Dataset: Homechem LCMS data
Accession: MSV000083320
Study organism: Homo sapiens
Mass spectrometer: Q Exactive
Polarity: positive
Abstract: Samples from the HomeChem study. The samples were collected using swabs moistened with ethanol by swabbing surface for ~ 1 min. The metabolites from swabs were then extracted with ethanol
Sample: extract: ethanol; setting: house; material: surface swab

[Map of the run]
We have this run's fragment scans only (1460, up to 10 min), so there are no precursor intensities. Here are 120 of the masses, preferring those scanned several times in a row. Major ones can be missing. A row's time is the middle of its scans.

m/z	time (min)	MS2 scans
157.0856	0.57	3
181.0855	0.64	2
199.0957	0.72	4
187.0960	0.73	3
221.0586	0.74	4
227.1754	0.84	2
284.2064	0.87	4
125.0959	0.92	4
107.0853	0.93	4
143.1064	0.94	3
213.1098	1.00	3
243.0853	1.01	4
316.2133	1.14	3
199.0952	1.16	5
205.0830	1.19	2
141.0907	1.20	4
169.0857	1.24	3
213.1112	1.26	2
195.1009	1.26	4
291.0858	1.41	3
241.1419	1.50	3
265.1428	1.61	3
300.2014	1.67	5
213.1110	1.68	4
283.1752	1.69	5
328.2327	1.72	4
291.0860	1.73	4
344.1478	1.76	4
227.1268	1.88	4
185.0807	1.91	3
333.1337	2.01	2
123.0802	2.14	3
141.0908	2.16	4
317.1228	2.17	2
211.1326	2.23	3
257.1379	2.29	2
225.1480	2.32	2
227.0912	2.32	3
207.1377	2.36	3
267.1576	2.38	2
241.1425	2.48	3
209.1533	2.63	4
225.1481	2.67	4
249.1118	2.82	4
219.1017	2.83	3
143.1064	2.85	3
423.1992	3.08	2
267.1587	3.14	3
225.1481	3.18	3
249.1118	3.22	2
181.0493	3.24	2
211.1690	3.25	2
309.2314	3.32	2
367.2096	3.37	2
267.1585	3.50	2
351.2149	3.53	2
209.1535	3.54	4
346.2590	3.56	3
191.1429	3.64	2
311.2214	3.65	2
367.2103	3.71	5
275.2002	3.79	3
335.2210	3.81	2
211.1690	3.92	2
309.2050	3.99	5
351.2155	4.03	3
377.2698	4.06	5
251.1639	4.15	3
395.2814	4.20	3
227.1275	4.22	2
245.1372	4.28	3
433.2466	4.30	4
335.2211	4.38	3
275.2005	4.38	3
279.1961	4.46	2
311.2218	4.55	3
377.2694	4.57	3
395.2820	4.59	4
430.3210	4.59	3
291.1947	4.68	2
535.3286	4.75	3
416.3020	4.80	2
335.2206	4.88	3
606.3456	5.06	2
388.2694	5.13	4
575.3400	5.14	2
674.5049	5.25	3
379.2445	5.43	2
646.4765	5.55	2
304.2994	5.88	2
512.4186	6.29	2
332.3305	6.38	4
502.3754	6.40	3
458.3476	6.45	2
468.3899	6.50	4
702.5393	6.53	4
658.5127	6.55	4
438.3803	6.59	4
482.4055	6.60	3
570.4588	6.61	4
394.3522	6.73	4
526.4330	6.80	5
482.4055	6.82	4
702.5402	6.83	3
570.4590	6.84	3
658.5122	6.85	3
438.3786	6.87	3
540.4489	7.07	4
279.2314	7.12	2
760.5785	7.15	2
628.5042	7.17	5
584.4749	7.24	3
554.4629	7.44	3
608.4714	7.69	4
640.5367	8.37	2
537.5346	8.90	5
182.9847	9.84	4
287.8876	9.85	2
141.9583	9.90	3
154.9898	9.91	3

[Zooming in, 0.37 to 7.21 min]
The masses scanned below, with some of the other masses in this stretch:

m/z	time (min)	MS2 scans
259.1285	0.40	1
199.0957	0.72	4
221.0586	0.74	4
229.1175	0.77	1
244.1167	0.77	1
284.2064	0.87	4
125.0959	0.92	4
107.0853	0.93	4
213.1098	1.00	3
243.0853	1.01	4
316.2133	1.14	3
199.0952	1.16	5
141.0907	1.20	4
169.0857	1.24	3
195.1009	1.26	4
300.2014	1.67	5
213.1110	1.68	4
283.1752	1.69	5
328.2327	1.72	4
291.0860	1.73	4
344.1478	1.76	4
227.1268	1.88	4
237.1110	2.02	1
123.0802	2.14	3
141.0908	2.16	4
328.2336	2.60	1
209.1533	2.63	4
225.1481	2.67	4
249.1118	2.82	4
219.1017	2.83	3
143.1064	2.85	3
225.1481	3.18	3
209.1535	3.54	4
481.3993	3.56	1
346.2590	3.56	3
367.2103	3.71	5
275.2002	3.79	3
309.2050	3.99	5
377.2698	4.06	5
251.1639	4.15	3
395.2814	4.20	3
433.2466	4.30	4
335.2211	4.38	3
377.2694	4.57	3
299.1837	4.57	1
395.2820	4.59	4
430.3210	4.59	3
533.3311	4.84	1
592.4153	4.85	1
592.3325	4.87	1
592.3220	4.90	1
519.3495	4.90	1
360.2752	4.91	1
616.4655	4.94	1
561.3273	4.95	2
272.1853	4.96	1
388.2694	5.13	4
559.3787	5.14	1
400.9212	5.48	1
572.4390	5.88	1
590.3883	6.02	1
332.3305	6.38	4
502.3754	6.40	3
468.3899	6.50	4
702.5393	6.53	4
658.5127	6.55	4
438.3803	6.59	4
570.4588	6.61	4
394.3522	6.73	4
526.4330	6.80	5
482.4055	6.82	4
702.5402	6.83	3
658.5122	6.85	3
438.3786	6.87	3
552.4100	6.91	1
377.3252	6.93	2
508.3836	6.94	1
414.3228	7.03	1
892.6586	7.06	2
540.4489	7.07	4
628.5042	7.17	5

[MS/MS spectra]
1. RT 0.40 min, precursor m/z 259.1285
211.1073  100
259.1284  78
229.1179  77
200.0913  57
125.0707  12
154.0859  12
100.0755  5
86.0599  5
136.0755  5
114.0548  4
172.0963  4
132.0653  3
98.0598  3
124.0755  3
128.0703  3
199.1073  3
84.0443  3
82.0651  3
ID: Tentative composition C11H19N2O5+. (p = 0.83).
Fragment ions: 259.1284 C11H19N2O5+ (precursor) | 229.1179 C10H17N2O4+ | 211.1073 C10H15N2O3+ | 200.0913 C9H14NO4+ | 154.0859 C8H12NO2+ | 136.0755 C8H10NO+ | 125.0707 C6H9N2O+ | 114.0548 C5H8NO2+ | 100.0755 C5H10NO+ | 86.0599 C4H8NO+

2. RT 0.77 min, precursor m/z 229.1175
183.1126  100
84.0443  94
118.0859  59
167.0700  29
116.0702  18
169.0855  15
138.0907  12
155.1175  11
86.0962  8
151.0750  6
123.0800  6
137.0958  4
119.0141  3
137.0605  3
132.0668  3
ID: Formula C10H16N2O4, ion [M+H]+. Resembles Pyroglutamylvaline (CC(C)C(NC(=O)C1CCC(=O)N1)C(=O)O) but not peak for peak; possibly an isomer.
Fragment ions: 183.1126 C9H15N2O2+ | 155.1175 C8H15N2O+ | 138.0907 C8H12NO+ | 118.0859 C5H12NO2+ | 116.0702 C5H10NO2+ | 86.0962 C5H12N+ | 84.0443 C4H6NO+

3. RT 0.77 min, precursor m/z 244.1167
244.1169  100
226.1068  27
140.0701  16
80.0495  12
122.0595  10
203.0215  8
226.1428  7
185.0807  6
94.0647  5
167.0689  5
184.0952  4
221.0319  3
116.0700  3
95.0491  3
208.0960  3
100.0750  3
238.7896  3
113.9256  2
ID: Ion formula C11H18NO5+; adduct and structure open. (p = 0.98).
Fragment ions: 244.1169 C11H18NO5+ (precursor) | 226.1068 C11H16NO4+ | 208.0960 C11H14NO3+ | 185.0807 C9H13O4+ | 140.0701 C7H10NO2+ | 122.0595 C7H8NO+ | 116.0700 C5H10NO2+ | 100.0750 C5H10NO+ | 95.0491 C6H7O+ | 94.0647 C6H8N+ | 80.0495 C5H6N+

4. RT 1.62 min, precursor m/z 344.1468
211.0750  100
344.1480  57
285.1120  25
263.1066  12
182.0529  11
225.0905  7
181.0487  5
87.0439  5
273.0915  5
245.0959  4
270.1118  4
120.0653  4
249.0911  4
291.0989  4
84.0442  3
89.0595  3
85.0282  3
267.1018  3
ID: Tentative composition C19H22NO5+. (p = 0.84).
Fragment ions: 344.1480 C19H22NO5+ (precursor) | 285.1120 C17H17O4+ | 273.0915 C19H13O2+ | 270.1118 C16H16NO3+ | 263.1066 C18H15O2+ | 245.0959 C18H13O+ | 225.0905 C15H13O2+ | 211.0750 C14H11O2+ | 181.0487 C9H9O4+ | 120.0653 C4H10NO3+ | 87.0439 C4H7O2+

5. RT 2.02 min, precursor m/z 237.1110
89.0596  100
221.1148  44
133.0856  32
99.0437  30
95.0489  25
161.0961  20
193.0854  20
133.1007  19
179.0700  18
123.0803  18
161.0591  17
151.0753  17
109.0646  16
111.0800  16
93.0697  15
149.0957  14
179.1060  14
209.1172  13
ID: Tentative composition C13H17O4+. (p = 0.73).
Fragment ions: 209.1172 C12H17O3+ | 193.0854 C11H13O3+ | 179.1060 C11H15O2+ | 179.0700 C10H11O3+ | 161.0961 C11H13O+ | 161.0591 C10H9O2+ | 151.0753 C9H11O2+ | 149.0957 C10H13O+ | 133.1007 C10H13+ | 133.0856 C6H13O3+ | 123.0803 C8H11O+ | 111.0800 C7H11O+ | 109.0646 C7H9O+ | 99.0437 C5H7O2+ | 95.0489 C6H7O+ | 93.0697 C7H9+ | 89.0596 C4H9O2+

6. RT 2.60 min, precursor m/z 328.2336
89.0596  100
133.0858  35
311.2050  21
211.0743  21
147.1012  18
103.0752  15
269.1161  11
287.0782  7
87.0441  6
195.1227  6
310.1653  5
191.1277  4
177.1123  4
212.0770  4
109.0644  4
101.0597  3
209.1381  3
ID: Likely formula C14H30O7 ([M+NH4]+, ion C14H34NO7+). (p = 0.97). Likely class: Organooxygen compounds.
Fragment ions: 311.2050 C14H31O7+ | 195.1227 C8H19O5+ | 147.1012 C7H15O3+ | 133.0858 C6H13O3+ | 103.0752 C5H11O2+ | 89.0596 C4H9O2+ | 87.0441 C4H7O2+
Structure candidates for C14H30O7 [M+NH4]+, most likely first: OCCCOCCOCCOCCOCCOCCCO: 0.10 | OCCCOCCCOCCOCCOCCOCCO (in silico): 0.05 | CC(O)COC(C)COCCOCCOCCOCCO (in silico): 0.04 | other: 0.81

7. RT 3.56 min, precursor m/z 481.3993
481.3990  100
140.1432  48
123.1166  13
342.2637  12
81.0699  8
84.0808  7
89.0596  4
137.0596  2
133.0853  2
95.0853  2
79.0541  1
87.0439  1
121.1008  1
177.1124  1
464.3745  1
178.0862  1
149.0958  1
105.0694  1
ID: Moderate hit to Bis(2,2,6,6-tetramethyl-4-piperidyl)sebacate, CC1(C)CC(OC(=O)CCCCCCCCC(=O)OC2CC(C)(C)NC(C)(C)C2)CC(C)(C)N1; C28H52N2O4 as [M+H]+. The formula is firmer than the structure.
Fragment ions: 481.3990 C28H53N2O4+ (precursor) | 342.2637 C19H36NO4+ | 140.1432 C9H18N+ | 123.1166 C9H15+ | 84.0808 C5H10N+ | 81.0699 C6H9+

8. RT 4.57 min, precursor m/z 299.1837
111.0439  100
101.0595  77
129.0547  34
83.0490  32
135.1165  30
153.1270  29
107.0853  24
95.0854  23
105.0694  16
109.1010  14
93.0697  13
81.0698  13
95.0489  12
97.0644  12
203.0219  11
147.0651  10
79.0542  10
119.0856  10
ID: Ion formula C16H27O5+; adduct and structure open. (p = 1.00).
Fragment ions: 153.1270 C10H17O+ | 147.0651 C6H11O4+ | 135.1165 C10H15+ | 129.0547 C6H9O3+ | 119.0856 C9H11+ | 111.0439 C6H7O2+ | 109.1010 C8H13+ | 107.0853 C8H11+ | 105.0694 C8H9+ | 101.0595 C5H9O2+ | 97.0644 C6H9O+ | 95.0854 C7H11+ | 95.0489 C6H7O+ | 93.0697 C7H9+ | 83.0490 C5H7O+ | 81.0698 C6H9+ | 79.0542 C6H7+

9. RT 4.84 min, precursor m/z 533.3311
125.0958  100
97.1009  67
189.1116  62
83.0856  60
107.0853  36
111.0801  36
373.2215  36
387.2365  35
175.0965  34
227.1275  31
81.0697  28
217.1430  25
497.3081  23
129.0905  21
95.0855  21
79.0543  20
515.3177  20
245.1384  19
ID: Tentative composition C27H49O10+.
Fragment ions: 387.2365 C20H35O7+ | 373.2215 C19H33O7+ | 245.1384 C12H21O5+ | 227.1275 C12H19O4+ | 217.1430 C11H21O4+ | 189.1116 C9H17O4+ | 175.0965 C8H15O4+ | 129.0905 C7H13O2+ | 125.0958 C8H13O+ | 111.0801 C7H11O+ | 107.0853 C8H11+ | 97.1009 C7H13+ | 95.0855 C7H11+ | 83.0856 C6H11+ | 81.0697 C6H9+ | 79.0543 C6H7+

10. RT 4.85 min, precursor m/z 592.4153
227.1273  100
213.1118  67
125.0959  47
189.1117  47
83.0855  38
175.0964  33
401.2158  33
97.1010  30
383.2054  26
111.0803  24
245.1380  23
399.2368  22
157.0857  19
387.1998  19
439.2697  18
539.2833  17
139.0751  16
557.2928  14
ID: Small ions: 157.0857 C8H13O3+, 125.0959 C8H13O+, 111.0803 C7H11O+, 97.1010 C7H13+, 83.0855 C6H11+. Formula: undetermined. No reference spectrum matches.

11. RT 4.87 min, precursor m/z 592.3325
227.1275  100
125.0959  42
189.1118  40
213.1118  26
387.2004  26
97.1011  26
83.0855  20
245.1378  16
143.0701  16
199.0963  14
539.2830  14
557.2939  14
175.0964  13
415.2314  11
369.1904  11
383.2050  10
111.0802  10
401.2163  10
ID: Tentative composition C28H50NO12+.
Fragment ions: 557.2939 C28H45O11+ | 539.2830 C28H43O10+ | 415.2314 C21H35O8+ | 401.2163 C20H33O8+ | 387.2004 C19H31O8+ | 383.2050 C20H31O7+ | 369.1904 C19H29O7+ | 245.1378 C12H21O5+ | 227.1275 C12H19O4+ | 213.1118 C11H17O4+ | 199.0963 C10H15O4+ | 189.1118 C9H17O4+ | 175.0964 C8H15O4+ | 143.0701 C7H11O3+ | 125.0959 C8H13O+ | 111.0802 C7H11O+ | 97.1011 C7H13+ | 83.0855 C6H11+

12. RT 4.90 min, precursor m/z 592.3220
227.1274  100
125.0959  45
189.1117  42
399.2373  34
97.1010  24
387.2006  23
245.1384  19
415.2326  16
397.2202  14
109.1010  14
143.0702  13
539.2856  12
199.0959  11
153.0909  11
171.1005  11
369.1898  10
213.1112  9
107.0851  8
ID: Ranked ion formulas (unconfirmed): C30H46N3O9+ 0.58; C28H51NO10P+ 0.16. The first would be C30H45N3O9 as [M+H]+. Under C30H46N3O9+: fragments: 415.2326 C21H35O8+, 399.2373 C21H35O7+, 387.2006 C19H31O8+, 369.1898 C19H29O7+, 245.1384 C12H21O5+, 227.1274 C12H19O4+, 213.1112 C11H17O4+, 199.0959 C10H15O4+, 189.1117 C9H17O4+, 171.1005 C9H15O3+, 153.0909 C9H13O2+, 143.0702 C7H11O3+, 125.0959 C8H13O+, 109.1010 C8H13+, 107.0851 C8H11+, 97.1010 C7H13+. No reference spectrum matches.

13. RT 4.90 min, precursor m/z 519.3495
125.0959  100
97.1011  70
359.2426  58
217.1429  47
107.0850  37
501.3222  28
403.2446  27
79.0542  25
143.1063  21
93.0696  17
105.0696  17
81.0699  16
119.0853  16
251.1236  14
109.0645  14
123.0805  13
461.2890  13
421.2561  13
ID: Tentative composition C27H51O9+.
Fragment ions: 359.2426 C19H35O6+ | 217.1429 C11H21O4+ | 143.1063 C8H15O2+ | 125.0959 C8H13O+ | 123.0805 C8H11O+ | 119.0853 C9H11+ | 109.0645 C7H9O+ | 107.0850 C8H11+ | 105.0696 C8H9+ | 97.1011 C7H13+ | 93.0696 C7H9+ | 81.0699 C6H9+ | 79.0542 C6H7+

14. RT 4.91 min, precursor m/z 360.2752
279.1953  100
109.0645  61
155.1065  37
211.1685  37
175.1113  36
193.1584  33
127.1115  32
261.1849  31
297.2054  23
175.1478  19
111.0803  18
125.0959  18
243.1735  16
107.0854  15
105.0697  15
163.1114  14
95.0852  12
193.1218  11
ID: Small ions: 155.1065 C9H15O2+, 127.1115 C8H15O+, 125.0959 C8H13O+, 111.0803 C7H11O+, 109.0645 C7H9O+, 107.0854 C8H11+, 105.0697 C8H9+, 95.0852 C7H11+. Ranked ion formulas (unconfirmed): C19H38NO5+ 0.49. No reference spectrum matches.

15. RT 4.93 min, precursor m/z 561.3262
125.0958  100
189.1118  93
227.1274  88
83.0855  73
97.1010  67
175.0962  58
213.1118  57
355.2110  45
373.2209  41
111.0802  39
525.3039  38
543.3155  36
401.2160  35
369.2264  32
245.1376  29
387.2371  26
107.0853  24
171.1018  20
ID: Tentative composition C28H49O11+.
Fragment ions: 543.3155 C28H47O10+ | 525.3039 C28H45O9+ | 401.2160 C20H33O8+ | 387.2371 C20H35O7+ | 373.2209 C19H33O7+ | 369.2264 C20H33O6+ | 355.2110 C19H31O6+ | 245.1376 C12H21O5+ | 227.1274 C12H19O4+ | 213.1118 C11H17O4+ | 189.1118 C9H17O4+ | 175.0962 C8H15O4+ | 171.1018 C9H15O3+ | 125.0958 C8H13O+ | 111.0802 C7H11O+ | 107.0853 C8H11+ | 97.1010 C7H13+ | 83.0855 C6H11+

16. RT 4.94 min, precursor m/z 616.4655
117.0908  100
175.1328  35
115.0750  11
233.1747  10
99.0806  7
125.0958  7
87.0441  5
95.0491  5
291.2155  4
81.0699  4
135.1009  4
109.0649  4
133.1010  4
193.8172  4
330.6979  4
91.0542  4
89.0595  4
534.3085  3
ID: PPG (10), CC(O)COC(C)COC(C)COC(C)COC(C)COC(C)COC(C)COC(C)COC(C)COC(C)CO or a close isomer (C30H62O11, [M+NH4]+). (p = 0.91).
Fragment ions: 291.2155 C15H31O5+ | 233.1747 C12H25O4+ | 175.1328 C9H19O3+ | 135.1009 C6H15O3+ | 125.0958 C8H13O+ | 117.0908 C6H13O2+ | 115.0750 C6H11O2+ | 109.0649 C7H9O+ | 99.0806 C6H11O+ | 95.0491 C6H7O+ | 87.0441 C4H7O2+ | 81.0699 C6H9+
Structure candidates for C30H62O11 [M+NH4]+, most likely first: PPG (10), CC(O)COC(C)COC(C)COC(C)COC(C)COC(C)COC(C)COC(C)COC(C)COC(C)CO: 0.46 | CC(O)COC(C)COC(C)COC(C)COC(C)COCC(C)OCC(C)OCC(C)OCC(C)OCC(C)O: 0.10 | other: 0.44

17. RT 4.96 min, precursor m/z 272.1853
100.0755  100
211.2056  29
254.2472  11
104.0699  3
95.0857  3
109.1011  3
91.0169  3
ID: Tentative composition C14H26NO4+. (p = 0.56).
Fragment ions: 100.0755 C5H10NO+

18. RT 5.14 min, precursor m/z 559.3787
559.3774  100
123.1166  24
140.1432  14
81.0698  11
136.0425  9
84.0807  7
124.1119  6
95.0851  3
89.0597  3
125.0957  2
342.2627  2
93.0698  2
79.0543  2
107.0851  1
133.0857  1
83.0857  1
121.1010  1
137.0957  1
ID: Small ions: 140.1432 C9H18N+, 125.0957 C8H13O+, 124.1119 C8H14N+, 123.1166 C9H15+, 107.0851 C8H11+, 95.0851 C7H11+, 93.0698 C7H9+, 89.0597 C4H9O2+, 84.0807 C5H10N+, 81.0698 C6H9+, 79.0543 C6H7+. Often a marker: 84.0807 (lysine or pipecolate immonium); isomers are possible. Formula: undetermined. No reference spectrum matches.

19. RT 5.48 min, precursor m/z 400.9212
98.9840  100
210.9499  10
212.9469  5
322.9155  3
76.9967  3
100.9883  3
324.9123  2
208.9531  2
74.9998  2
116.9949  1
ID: Likely inorganic or metal-containing ion. (p = 0.65)

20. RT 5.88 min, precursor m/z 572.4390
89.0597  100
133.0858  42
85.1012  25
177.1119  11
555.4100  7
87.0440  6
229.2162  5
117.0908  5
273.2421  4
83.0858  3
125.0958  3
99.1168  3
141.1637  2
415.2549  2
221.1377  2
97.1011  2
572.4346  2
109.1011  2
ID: Likely formula C28H58O10 ([M+NH4]+, ion C28H62NO10+). (p = 0.97).
Fragment ions: 572.4346 C28H62NO10+ (precursor) | 555.4100 C28H59O10+ | 229.2162 C14H29O2+ | 177.1119 C8H17O4+ | 133.0858 C6H13O3+ | 117.0908 C6H13O2+ | 89.0597 C4H9O2+ | 87.0440 C4H7O2+ | 85.1012 C6H13+
Structure candidates for C28H58O10 [M+NH4]+, most likely first: CCCCCCCCCCOCCOCCOCCOCCOCCOCCOCCOCCOCCO: 0.46 | CC(C)CCCCCCCOCCOCCOCCOCCOCCOCCOCCOCCOCCO: 0.05 | other: 0.49

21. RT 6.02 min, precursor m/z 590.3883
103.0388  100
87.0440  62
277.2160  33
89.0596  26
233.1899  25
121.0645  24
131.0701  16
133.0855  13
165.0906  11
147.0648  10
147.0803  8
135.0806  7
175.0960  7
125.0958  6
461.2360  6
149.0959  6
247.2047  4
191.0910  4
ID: Likely formula C30H52O10 ([M+NH4]+, ion C30H56NO10+). (p = 0.97). Likely class: Benzene and substituted derivatives.
Fragment ions: 461.2360 C22H37O10+ | 277.2160 C18H29O2+ | 247.2047 C17H27O+ | 233.1899 C16H25O+ | 175.0960 C8H15O4+ | 165.0906 C10H13O2+ | 149.0959 C10H13O+ | 147.0803 C10H11O+ | 147.0648 C6H11O4+ | 135.0806 C9H11O+ | 133.0855 C6H13O3+ | 131.0701 C6H11O3+ | 125.0958 C8H13O+ | 121.0645 C8H9O+ | 103.0388 C4H7O3+ | 89.0596 C4H9O2+ | 87.0440 C4H7O2+
Structure candidates for C30H52O10 [M+NH4]+, most likely first: CC(C)(C)CC(C)(C)c1ccc(OCCOCCOCCOCCOCCOCCOCCOCC(=O)O)cc1 (in silico): 0.18 | CCCCCCCCc1ccc(OCCOCCOCCOCCOCCOCCOCCOCC(=O)O)cc1: 0.07 | other: 0.75

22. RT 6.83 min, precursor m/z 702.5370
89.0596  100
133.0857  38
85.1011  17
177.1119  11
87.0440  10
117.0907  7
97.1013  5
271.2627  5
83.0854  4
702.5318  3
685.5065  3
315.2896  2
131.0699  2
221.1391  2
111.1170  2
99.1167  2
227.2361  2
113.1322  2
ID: Likely formula C35H72O12 ([M+NH4]+, ion C35H76NO12+). (p = 0.92). Likely class: Organooxygen compounds.
Fragment ions: 702.5318 C35H76NO12+ (precursor) | 271.2627 C17H35O2+ | 177.1119 C8H17O4+ | 133.0857 C6H13O3+ | 117.0907 C6H13O2+ | 97.1013 C7H13+ | 89.0596 C4H9O2+ | 87.0440 C4H7O2+ | 85.1011 C6H13+

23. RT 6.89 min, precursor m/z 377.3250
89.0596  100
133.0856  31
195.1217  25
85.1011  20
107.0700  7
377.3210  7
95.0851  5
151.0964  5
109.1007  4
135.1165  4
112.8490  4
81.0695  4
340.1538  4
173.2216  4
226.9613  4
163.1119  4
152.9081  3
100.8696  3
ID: Tentatively 2-[2-[2-(2-tridecoxyethoxy)ethoxy]ethoxy]ethanol, CCCCCCCCCCCCCOCCOCCOCCOCCO or a related isomer (C21H44O5, [M+H]+). (p = 0.60). Likely class: Organooxygen compounds.
Fragment ions: 195.1217 C8H19O5+ | 151.0964 C6H15O4+ | 109.1007 C8H13+ | 107.0700 C4H11O3+ | 95.0851 C7H11+ | 85.1011 C6H13+

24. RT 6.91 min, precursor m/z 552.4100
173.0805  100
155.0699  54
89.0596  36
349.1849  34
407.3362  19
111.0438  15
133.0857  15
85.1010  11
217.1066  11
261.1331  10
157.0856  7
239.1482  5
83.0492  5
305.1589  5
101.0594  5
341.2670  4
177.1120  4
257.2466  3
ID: Likely formula C28H54O9 ([M+NH4]+, ion C28H58NO9+). (p = 0.99).
Fragment ions: 407.3362 C22H47O6+ | 261.1331 C12H21O6+ | 239.1482 C10H23O6+ | 217.1066 C10H17O5+ | 177.1120 C8H17O4+ | 173.0805 C8H13O4+ | 157.0856 C8H13O3+ | 155.0699 C8H11O3+ | 133.0857 C6H13O3+ | 111.0438 C6H7O2+ | 101.0594 C5H9O2+ | 89.0596 C4H9O2+ | 85.1010 C6H13+ | 83.0492 C5H7O+
Structure candidates for C28H54O9 [M+NH4]+, most likely first: CCCCCCCCCCCCOCCOCCOCCOCCOCCOC(=O)CCCCC(=O)O: 0.49 | other: 0.51

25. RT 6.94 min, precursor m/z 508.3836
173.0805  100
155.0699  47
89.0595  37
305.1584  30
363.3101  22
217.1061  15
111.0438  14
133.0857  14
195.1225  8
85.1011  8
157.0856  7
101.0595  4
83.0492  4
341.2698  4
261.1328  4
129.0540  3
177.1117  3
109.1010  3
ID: Tentatively CCCCCCCCCCCCOCCOCCOCCOCCOC(=O)CCCCC(=O)O or a related isomer (C26H50O8, [M+NH4]+). (p = 0.61).
Fragment ions: 363.3101 C20H43O5+ | 217.1061 C10H17O5+ | 195.1225 C8H19O5+ | 173.0805 C8H13O4+ | 157.0856 C8H13O3+ | 155.0699 C8H11O3+ | 133.0857 C6H13O3+ | 111.0438 C6H7O2+ | 101.0595 C5H9O2+ | 89.0595 C4H9O2+ | 85.1011 C6H13+ | 83.0492 C5H7O+

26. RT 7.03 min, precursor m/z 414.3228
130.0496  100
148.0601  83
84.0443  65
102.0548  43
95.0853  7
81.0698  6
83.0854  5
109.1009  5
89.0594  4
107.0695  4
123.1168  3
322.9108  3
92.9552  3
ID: [M+H]+ of C23H43NO5; probably Glu-C18:0, CCCCCCCCCCCCCCCCCC(=O)NC(CCC(=O)O)C(=O)O or a near isomer. (p = 0.88).
Fragment ions: 148.0601 C5H10NO4+ | 130.0496 C5H8NO3+ | 109.1009 C8H13+ | 102.0548 C4H8NO2+ | 95.0853 C7H11+ | 84.0443 C4H6NO+ | 83.0854 C6H11+ | 81.0698 C6H9+

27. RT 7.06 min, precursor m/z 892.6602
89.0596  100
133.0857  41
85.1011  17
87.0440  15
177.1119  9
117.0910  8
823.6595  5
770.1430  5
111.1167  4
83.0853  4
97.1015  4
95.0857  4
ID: Tentatively CCCCCCCCCCCCCCOCCOCCOCCOCCOCCOCCOCCOCCOCCOCCOCCOCCOCCOCCOCCO or a related isomer (C44H90O16, [M+NH4]+). (p = 0.52).
Fragment ions: 177.1119 C8H17O4+ | 133.0857 C6H13O3+ | 117.0910 C6H13O2+ | 111.1167 C8H15+ | 89.0596 C4H9O2+ | 87.0440 C4H7O2+ | 85.1011 C6H13+ | 83.0853 C6H11+
Structure candidates for C44H90O16 [M+NH4]+, most likely first: CCCCCCCCCCCCCCOCCOCCOCCOCCOCCOCCOCCOCCOCCOCCOCCOCCOCCOCCOCCO: 0.33 | other: 0.67

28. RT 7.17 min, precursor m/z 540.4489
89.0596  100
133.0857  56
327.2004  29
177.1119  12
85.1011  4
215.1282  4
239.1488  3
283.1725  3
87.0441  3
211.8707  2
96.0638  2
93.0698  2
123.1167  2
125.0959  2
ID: Tentatively CCCCCCCCCCCCCCOCCOCCOCCOCCOCCOCCOCCO or a related isomer (C28H58O8, [M+NH4]+). (p = 0.60).
Fragment ions: 327.2004 C14H31O8+ | 85.1011 C6H13+

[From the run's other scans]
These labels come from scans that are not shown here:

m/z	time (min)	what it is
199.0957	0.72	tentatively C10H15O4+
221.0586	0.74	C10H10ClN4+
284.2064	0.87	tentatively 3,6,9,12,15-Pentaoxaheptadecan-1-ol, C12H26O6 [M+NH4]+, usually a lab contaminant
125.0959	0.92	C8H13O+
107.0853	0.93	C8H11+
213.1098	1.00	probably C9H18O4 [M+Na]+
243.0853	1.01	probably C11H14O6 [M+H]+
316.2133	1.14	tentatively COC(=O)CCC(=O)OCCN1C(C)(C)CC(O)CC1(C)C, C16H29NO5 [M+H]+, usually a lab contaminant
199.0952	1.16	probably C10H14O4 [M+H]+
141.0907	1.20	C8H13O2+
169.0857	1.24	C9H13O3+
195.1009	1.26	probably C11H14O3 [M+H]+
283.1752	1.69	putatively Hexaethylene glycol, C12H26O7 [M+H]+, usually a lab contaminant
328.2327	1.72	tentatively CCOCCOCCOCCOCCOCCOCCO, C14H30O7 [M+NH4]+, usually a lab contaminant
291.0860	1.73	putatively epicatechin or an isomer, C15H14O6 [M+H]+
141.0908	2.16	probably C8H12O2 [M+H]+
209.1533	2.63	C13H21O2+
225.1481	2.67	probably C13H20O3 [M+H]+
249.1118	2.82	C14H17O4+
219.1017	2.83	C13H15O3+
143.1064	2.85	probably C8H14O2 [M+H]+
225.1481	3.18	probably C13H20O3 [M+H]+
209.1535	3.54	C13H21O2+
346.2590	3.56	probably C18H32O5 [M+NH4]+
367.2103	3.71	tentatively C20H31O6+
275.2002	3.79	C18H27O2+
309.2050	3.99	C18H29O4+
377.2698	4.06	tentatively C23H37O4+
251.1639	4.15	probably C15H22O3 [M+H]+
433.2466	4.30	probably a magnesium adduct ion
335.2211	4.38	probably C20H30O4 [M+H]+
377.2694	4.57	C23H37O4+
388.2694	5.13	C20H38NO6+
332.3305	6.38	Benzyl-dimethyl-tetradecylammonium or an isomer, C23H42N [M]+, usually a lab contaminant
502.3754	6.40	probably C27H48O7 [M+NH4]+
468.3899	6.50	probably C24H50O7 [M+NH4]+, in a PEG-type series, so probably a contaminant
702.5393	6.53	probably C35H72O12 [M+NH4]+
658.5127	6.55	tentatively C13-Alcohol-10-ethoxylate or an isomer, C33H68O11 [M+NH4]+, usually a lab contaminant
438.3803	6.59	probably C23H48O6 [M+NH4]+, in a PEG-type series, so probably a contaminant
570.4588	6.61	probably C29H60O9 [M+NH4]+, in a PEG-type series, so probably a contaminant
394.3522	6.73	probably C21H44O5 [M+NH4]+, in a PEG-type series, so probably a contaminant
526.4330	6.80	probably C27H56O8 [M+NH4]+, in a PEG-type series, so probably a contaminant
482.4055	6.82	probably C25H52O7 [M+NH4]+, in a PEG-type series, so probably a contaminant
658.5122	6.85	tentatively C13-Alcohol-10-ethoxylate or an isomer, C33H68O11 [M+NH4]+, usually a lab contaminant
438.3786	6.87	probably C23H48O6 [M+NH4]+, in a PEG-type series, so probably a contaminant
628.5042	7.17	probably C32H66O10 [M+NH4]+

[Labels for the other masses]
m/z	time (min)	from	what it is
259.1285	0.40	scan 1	tentatively C11H19N2O5+
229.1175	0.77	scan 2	tentatively Pyroglutamylvaline or an isomer, C10H16N2O4 [M+H]+
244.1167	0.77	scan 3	C11H18NO5+
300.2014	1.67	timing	probably [M+NH4]+ of the molecule that gives 283.1752 (putatively Hexaethylene glycol), usually a lab contaminant
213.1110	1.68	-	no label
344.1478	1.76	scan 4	tentatively C19H22NO5+
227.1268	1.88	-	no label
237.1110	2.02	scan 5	tentatively C13H17O4+
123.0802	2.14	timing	probably [M+H-H2O]+ of the molecule that gives 141.0908 (C8H12O2)
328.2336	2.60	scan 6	probably C14H30O7 [M+NH4]+
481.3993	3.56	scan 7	tentatively Bis(2,2,6,6-tetramethyl-4-piperidyl)sebacate or an isomer, C28H52N2O4 [M+H]+, usually a lab contaminant
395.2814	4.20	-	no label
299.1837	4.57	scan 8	C16H27O5+
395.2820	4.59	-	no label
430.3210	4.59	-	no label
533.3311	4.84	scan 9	tentatively C27H49O10+
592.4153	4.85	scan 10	no label
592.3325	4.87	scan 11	tentatively C28H50NO12+
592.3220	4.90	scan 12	no label
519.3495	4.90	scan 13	tentatively C27H51O9+
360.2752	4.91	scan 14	no label
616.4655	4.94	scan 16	PPG (10) or an isomer, C30H62O11 [M+NH4]+, usually a lab contaminant
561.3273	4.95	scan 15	tentatively C28H49O11+
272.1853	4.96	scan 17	tentatively C14H26NO4+
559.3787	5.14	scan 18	no label
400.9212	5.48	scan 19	probably an inorganic or metal-containing ion
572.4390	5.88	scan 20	probably C28H58O10 [M+NH4]+, in a PEG-type series, so probably a contaminant
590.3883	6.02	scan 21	probably C30H52O10 [M+NH4]+
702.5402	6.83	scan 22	probably C35H72O12 [M+NH4]+
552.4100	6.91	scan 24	probably C28H54O9 [M+NH4]+
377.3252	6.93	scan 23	tentatively 2-[2-[2-(2-tridecoxyethoxy)ethoxy]ethoxy]ethanol or an isomer, C21H44O5 [M+H]+, usually a lab contaminant
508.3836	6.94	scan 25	tentatively CCCCCCCCCCCCOCCOCCOCCOCCOC(=O)CCCCC(=O)O or an isomer, C26H50O8 [M+NH4]+, usually a lab contaminant
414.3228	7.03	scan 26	likely Glu-C18:0 or an isomer, C23H43NO5 [M+H]+
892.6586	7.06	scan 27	tentatively CCCCCCCCCCCCCCOCCOCCOCCOCCOCCOCCOCCOCCOCCOCCOCCOCCOCCOCCOCCO or an isomer, C44H90O16 [M+NH4]+, usually a lab contaminant
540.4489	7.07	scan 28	tentatively CCCCCCCCCCCCCCOCCOCCOCCOCCOCCOCCOCCO or an isomer, C28H58O8 [M+NH4]+, usually a lab contaminant

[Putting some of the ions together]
- At 1.69 min, 2 masses probably come from one molecule, putatively Hexaethylene glycol (C12H26O7), usually a lab contaminant: 283.1752 [M+H]+ and 300.2014 [M+NH4]+.
- At 2.16 min, 2 masses probably come from one molecule, C8H12O2: 141.0908 [M+H]+ and 123.0802 [M+H-H2O]+.